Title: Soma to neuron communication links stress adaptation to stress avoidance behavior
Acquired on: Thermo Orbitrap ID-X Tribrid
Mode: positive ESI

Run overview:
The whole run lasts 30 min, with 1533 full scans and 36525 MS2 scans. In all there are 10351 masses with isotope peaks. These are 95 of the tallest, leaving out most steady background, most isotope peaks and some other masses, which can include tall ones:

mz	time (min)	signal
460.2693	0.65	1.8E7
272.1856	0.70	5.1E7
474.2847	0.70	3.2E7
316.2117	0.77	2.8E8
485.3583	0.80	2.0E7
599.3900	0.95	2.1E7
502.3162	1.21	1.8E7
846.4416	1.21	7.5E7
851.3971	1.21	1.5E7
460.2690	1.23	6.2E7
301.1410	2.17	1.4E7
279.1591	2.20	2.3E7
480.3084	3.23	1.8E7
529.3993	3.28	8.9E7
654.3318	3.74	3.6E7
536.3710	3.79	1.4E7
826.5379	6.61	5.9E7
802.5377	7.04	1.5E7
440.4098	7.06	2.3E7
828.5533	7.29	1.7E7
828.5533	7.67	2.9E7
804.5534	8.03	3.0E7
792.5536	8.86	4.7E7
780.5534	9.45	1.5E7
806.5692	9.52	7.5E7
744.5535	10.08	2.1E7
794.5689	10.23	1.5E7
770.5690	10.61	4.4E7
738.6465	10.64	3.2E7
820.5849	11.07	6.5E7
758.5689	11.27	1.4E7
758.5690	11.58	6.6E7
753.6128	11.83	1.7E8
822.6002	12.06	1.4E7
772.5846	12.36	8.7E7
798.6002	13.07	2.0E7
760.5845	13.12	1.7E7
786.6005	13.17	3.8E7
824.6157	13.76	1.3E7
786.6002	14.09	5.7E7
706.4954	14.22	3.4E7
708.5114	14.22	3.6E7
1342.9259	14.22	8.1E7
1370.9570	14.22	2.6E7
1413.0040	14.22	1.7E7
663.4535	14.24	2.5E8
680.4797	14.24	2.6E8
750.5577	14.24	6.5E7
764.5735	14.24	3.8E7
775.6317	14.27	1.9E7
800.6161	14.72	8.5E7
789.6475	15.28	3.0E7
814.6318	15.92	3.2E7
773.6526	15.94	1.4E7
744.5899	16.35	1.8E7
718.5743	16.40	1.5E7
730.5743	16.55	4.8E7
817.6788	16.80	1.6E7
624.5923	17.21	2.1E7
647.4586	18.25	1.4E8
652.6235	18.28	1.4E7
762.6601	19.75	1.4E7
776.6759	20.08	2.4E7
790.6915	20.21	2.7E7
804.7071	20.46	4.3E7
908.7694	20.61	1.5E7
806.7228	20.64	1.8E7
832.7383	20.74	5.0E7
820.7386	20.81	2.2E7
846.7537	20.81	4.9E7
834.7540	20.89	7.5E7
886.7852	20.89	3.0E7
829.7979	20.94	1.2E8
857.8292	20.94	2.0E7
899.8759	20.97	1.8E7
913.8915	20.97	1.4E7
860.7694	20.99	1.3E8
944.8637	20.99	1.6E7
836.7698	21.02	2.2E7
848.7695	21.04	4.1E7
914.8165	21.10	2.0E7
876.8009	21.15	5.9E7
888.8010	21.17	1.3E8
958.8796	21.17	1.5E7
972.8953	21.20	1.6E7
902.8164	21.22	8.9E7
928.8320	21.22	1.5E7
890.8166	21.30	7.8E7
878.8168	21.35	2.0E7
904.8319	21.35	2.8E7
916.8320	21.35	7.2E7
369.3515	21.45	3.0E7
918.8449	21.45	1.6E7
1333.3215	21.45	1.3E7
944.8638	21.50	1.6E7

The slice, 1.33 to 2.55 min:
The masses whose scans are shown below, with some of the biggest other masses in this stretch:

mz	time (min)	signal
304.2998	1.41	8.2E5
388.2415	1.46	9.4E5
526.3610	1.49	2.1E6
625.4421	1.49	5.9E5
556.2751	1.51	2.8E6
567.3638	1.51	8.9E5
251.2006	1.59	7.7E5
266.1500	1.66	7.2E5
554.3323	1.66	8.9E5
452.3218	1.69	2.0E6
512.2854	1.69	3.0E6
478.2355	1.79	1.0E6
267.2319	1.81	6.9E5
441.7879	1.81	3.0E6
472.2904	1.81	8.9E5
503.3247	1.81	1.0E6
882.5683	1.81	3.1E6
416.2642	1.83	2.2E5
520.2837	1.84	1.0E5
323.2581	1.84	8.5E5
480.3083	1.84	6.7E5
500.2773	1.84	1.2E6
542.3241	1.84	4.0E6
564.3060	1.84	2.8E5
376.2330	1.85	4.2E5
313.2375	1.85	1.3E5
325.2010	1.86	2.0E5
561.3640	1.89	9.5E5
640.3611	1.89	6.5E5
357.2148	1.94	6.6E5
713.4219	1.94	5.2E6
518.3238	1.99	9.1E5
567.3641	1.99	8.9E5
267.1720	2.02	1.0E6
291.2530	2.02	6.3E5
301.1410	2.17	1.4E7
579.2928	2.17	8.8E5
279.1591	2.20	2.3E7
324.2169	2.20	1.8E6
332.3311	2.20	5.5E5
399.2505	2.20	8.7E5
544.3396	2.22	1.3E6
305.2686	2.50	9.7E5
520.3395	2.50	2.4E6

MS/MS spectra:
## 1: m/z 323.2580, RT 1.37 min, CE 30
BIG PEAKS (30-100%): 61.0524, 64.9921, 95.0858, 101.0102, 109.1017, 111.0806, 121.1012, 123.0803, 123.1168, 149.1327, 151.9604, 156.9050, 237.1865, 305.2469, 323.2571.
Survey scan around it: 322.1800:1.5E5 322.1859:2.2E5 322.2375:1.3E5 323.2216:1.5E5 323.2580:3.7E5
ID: Ion formula probably C20H35O3+. Confidence 0.76. The spectrum may be mixed.
Peaks: 95.0858 C7H11+ | 109.1017 C8H13+ | 111.0806 C7H11O+ | 121.1012 C9H13+ | 123.0803 C8H11O+ | 123.1168 C9H15+ | 149.1327 C11H17+ | 305.2469 C20H33O2+ | 323.2571 C20H35O3+ precursor

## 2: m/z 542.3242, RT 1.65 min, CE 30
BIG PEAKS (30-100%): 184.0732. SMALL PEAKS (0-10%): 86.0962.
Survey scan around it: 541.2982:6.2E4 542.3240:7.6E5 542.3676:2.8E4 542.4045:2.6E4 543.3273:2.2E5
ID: The ion is C28H49NO7P+. Confidence 1.00. Likely class: Glycerophospholipids.
Peaks: 184.0732 C5H15NO4P+

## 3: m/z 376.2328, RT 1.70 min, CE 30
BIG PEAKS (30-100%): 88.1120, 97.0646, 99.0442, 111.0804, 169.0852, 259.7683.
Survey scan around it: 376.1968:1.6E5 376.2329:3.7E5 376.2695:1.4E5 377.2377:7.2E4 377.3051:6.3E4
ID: Ion formula probably C18H34NO7+. Confidence 0.74.
Peaks: 88.1120 C5H14N+ | 97.0646 C6H9O+ | 99.0442 C5H7O2+ | 111.0804 C7H11O+ | 169.0852 C9H13O3+

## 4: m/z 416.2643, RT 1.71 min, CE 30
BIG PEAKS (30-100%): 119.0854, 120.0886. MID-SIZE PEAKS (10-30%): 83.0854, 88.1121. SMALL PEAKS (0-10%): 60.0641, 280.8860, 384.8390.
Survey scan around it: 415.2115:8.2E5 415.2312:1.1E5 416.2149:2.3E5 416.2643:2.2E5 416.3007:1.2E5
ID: By mass alone: 119.0854 C9H11+, 88.1121 C5H14N+, 83.0854 C6H11+. The spectrum may be mixed.

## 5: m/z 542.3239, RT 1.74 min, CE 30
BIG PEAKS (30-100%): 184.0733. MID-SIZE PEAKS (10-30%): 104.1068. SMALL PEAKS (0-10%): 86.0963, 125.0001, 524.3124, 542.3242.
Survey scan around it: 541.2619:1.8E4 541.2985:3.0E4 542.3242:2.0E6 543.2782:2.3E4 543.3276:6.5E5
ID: lysophosphatidylcholine; LPC 20:5; C28H48NO7P; [M+H]+.
Peaks: 104.1068 C5H14NO+ | 184.0733 C5H15NO4P+ | 542.3242 C28H49NO7P+ precursor

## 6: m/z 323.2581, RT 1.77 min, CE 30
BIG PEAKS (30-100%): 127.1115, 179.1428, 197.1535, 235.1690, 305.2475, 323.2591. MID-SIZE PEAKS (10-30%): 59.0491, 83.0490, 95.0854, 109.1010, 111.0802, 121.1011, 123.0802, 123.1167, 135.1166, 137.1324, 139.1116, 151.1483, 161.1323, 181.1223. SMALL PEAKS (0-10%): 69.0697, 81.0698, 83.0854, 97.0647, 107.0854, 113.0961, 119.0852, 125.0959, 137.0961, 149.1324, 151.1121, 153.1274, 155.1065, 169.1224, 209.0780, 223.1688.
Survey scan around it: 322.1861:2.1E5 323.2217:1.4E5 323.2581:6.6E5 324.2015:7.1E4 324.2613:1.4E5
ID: The ion is C20H35O3+. Confidence 1.00.
Peaks: 59.0491 C3H7O+ | 69.0697 C5H9+ | 81.0698 C6H9+ | 83.0490 C5H7O+ | 83.0854 C6H11+ | 95.0854 C7H11+ | 97.0647 C6H9O+ | 107.0854 C8H11+ | 109.1010 C8H13+ | 111.0802 C7H11O+ | 113.0961 C7H13O+ | 119.0852 C9H11+ | 121.1011 C9H13+ | 123.0802 C8H11O+ | 123.1167 C9H15+ | 125.0959 C8H13O+ | 127.1115 C8H15O+ | 135.1166 C10H15+ | 137.0961 C9H13O+ | 137.1324 C10H17+ | 139.1116 C9H15O+ | 149.1324 C11H17+ | 151.1121 C10H15O+ | 151.1483 C11H19+ | 153.1274 C10H17O+ | 155.1065 C9H15O2+ | 161.1323 C12H17+ | 169.1224 C10H17O2+ | 179.1428 C12H19O+ | 181.1223 C11H17O2+ | 197.1535 C12H21O2+ | 223.1688 C14H23O2+ | 235.1690 C15H23O2+ | 305.2475 C20H33O2+ | 323.2591 C20H35O3+ precursor

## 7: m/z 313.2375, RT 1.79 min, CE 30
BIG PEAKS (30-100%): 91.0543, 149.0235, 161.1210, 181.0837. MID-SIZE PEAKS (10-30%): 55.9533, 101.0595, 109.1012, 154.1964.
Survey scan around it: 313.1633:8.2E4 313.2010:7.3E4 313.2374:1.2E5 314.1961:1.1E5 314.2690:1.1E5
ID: Ion formula probably C18H33O4+. The spectrum may be mixed.

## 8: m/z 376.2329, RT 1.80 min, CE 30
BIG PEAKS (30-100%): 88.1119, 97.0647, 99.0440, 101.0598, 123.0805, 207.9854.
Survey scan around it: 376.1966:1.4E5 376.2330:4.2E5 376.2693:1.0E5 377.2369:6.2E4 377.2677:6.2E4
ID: Ion formula probably C18H34NO7+. Confidence 0.57.
Peaks: 88.1119 C5H14N+ | 97.0647 C6H9O+ | 99.0440 C5H7O2+ | 101.0598 C5H9O2+ | 123.0805 C8H11O+

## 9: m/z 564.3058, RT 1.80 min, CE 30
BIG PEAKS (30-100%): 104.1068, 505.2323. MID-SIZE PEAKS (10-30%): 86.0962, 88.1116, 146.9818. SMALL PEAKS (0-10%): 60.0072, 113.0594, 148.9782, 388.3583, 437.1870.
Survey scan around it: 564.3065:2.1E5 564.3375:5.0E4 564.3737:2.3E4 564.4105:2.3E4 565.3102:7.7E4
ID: Appears at about the same time as scan 5, and together they fit one molecule, C28H48NO7P, as [M+H]+ there and [M+Na]+ here. A weak lead: LPC 20:5, C28H48NO7P, [M+Na]+. This scan alone may not settle the call. Confidence 0.63.
Peaks: 60.0072 CH2NO2+ | 86.0962 C5H12N+ | 88.1116 C5H14N+ | 104.1068 C5H14NO+ | 113.0594 C6H9O2+ | 146.9818 C2H5NaO4P+ | 505.2323 C25H39NaO7P+

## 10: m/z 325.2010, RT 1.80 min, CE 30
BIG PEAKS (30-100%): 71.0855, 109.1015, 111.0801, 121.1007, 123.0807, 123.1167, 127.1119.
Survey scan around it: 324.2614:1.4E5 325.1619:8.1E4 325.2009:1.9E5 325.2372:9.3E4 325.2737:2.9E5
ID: Ion formula probably C18H29O5+. Confidence 0.82. The spectrum may be mixed.
Chance of each structure for C18H28O5 [M+H]+: Hymeglusin, CC(=CC(=O)O)C=C(C)CC(C)CCCCC1OC(=O)C1CO (0.18) | other (0.82)
Peaks: 71.0855 C5H11+ | 109.1015 C8H13+ | 111.0801 C7H11O+ | 121.1007 C9H13+ | 123.0807 C8H11O+ | 123.1167 C9H15+ | 127.1119 C8H15O+

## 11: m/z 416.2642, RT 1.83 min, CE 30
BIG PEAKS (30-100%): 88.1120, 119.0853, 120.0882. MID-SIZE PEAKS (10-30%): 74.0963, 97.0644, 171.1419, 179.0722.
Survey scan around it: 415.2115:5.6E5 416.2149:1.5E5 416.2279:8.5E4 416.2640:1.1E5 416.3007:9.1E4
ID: By mass alone: 119.0853 C9H11+, 97.0644 C6H9O+, 88.1120 C5H14N+, 74.0963 C4H12N+. The spectrum may be mixed.

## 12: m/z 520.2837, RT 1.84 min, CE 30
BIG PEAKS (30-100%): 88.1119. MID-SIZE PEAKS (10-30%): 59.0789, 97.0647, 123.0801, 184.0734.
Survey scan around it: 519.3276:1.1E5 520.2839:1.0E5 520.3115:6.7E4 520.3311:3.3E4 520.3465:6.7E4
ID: By mass alone: 123.0801 C8H11O+, 97.0647 C6H9O+, 88.1119 C5H14N+. The spectrum may be mixed.

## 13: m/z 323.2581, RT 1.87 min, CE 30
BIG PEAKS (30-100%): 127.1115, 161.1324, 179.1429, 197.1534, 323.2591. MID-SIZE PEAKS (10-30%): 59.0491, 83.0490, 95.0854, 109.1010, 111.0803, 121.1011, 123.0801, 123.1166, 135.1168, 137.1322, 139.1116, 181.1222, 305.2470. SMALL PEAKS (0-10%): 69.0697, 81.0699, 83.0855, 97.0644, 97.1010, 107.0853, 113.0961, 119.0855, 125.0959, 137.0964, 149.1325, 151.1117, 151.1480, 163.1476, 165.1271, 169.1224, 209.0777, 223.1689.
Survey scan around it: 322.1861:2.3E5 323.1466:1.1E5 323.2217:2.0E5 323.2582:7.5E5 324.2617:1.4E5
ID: The ion is C20H35O3+. Confidence 1.00.
Peaks: 59.0491 C3H7O+ | 69.0697 C5H9+ | 81.0699 C6H9+ | 83.0490 C5H7O+ | 83.0855 C6H11+ | 95.0854 C7H11+ | 97.0644 C6H9O+ | 97.1010 C7H13+ | 107.0853 C8H11+ | 109.1010 C8H13+ | 111.0803 C7H11O+ | 113.0961 C7H13O+ | 119.0855 C9H11+ | 121.1011 C9H13+ | 123.0801 C8H11O+ | 123.1166 C9H15+ | 125.0959 C8H13O+ | 127.1115 C8H15O+ | 135.1168 C10H15+ | 137.0964 C9H13O+ | 137.1322 C10H17+ | 139.1116 C9H15O+ | 149.1325 C11H17+ | 151.1117 C10H15O+ | 151.1480 C11H19+ | 161.1324 C12H17+ | 163.1476 C12H19+ | 165.1271 C11H17O+ | 169.1224 C10H17O2+ | 179.1429 C12H19O+ | 181.1222 C11H17O2+ | 197.1534 C12H21O2+ | 223.1689 C14H23O2+ | 305.2470 C20H33O2+ | 323.2591 C20H35O3+ precursor

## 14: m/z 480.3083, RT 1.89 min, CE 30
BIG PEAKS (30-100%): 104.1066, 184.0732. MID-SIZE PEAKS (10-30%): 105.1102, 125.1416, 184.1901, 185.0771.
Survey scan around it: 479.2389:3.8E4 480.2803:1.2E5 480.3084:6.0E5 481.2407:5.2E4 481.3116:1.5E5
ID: Lipid: LPC 15:1 (C23H46NO7P, [M+H]+). Double-bond position and branching are not determined.
Peaks: 104.1066 C5H14NO+ | 184.0732 C5H15NO4P+

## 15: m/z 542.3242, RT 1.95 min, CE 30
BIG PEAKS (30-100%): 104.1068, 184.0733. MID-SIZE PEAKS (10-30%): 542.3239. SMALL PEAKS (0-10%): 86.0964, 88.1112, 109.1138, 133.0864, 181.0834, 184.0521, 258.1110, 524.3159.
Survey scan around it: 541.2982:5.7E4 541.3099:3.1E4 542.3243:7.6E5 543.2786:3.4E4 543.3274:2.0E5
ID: LPC 20:5, C28H48NO7P, [M+H]+; lysophosphatidylcholine by its class-specific fragments.
Peaks: 86.0964 C5H12N+ | 104.1068 C5H14NO+ | 184.0733 C5H15NO4P+ | 542.3239 C28H49NO7P+ precursor

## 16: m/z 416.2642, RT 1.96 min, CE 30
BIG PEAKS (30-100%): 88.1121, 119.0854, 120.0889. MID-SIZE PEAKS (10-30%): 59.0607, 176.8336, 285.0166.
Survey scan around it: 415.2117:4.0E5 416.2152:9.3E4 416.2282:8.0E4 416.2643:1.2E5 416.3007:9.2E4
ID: By mass alone: 119.0854 C9H11+, 88.1121 C5H14N+, 59.0607 C2H7N2+. The spectrum may be mixed.

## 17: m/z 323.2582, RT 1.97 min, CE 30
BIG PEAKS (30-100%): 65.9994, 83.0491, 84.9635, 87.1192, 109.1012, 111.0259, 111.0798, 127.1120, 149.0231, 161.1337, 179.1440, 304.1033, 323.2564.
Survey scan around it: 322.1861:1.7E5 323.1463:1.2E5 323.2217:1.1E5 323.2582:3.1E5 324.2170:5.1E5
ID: Ion formula probably C20H35O3+. This scan alone may not settle the call. The spectrum may be mixed.

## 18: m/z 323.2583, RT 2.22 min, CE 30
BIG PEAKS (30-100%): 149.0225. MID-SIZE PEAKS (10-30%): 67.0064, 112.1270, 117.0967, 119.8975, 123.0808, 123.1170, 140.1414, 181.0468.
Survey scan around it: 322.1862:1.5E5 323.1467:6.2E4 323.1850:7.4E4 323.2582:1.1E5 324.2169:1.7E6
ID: Ion formula probably C20H35O3+. This scan alone may not settle the call. The spectrum may be mixed.

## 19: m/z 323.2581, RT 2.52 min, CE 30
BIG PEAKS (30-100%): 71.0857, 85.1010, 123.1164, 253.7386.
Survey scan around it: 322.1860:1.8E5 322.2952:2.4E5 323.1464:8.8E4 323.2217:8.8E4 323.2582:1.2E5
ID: The ion is C20H35O3+. Confidence 0.95.
Chance of each structure for C20H34O3 [M+H]+: 4-hydroxy-6-pentadecylpyran-2-one, CCCCCCCCCCCCCCCc1cc(O)cc(=O)o1 (0.09) | 8-(4,8-dimethylnonyl)-2-oxaspiro[4.5]decane-1,3-dione, CC(C)CCCC(C)CCCC1CCC2(CC1)CC(=O)OC2=O (0.05) | other (0.86)
Peaks: 71.0857 C5H11+ | 85.1010 C6H13+ | 123.1164 C9H15+

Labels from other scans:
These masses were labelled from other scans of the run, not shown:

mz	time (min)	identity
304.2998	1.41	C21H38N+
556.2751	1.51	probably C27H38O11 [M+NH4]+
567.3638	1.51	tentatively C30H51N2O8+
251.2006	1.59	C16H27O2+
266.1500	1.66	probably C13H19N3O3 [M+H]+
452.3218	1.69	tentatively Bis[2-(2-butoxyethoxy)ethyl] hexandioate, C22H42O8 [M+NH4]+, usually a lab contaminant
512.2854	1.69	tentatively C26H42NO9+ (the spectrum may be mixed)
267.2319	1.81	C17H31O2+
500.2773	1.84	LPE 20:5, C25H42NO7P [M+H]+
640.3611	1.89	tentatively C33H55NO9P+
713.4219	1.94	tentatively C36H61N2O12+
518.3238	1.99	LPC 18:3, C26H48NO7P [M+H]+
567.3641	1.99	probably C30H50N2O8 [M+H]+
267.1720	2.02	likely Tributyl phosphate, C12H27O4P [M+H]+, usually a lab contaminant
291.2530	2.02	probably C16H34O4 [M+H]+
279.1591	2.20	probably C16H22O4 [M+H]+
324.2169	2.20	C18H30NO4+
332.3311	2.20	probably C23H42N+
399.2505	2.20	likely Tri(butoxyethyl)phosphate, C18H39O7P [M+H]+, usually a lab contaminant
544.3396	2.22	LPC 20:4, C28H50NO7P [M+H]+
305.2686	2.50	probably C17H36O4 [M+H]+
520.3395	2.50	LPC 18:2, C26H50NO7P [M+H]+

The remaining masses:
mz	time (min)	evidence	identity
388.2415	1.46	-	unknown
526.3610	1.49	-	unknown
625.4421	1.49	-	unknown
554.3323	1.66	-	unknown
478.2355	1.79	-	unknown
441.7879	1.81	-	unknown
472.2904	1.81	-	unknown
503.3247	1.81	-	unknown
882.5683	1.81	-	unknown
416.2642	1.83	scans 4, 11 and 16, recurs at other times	unknown (perhaps background, or a peak's tail)
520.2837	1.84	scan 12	unknown
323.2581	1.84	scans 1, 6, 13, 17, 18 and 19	tentatively C20H35O3+ (the spectrum may be mixed)
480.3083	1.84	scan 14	LPC 15:1, C23H46NO7P [M+H]+
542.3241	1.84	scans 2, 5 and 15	LPC 20:5, C28H48NO7P [M+H]+
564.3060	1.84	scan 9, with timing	probably [M+Na]+ of the molecule that gives 542.3241 (LPC 20:5)
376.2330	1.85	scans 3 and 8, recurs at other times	tentatively C18H34NO7+ (perhaps background, or a peak's tail)
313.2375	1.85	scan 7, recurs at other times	tentatively C18H33O4+ (the spectrum may be mixed) (perhaps background, or a peak's tail)
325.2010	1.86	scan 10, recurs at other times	tentatively C18H29O5+ (the spectrum may be mixed) (perhaps background, or a peak's tail)
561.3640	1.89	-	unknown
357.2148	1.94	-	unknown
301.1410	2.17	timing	probably [M+Na]+ of the molecule that gives 279.1591 (C16H22O4)
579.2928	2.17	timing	probably [2M+Na]+ of the molecule that gives 279.1591 (C16H22O4)

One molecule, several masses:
- At 1.84 min, 2 masses probably come from one molecule, LPC 20:5 (C28H48NO7P): 542.3241 [M+H]+ and 564.3060 [M+Na]+.
- At 2.20 min, 3 masses probably come from one molecule, C16H22O4: 279.1591 [M+H]+, 301.1410 [M+Na]+ and 579.2928 [2M+Na]+.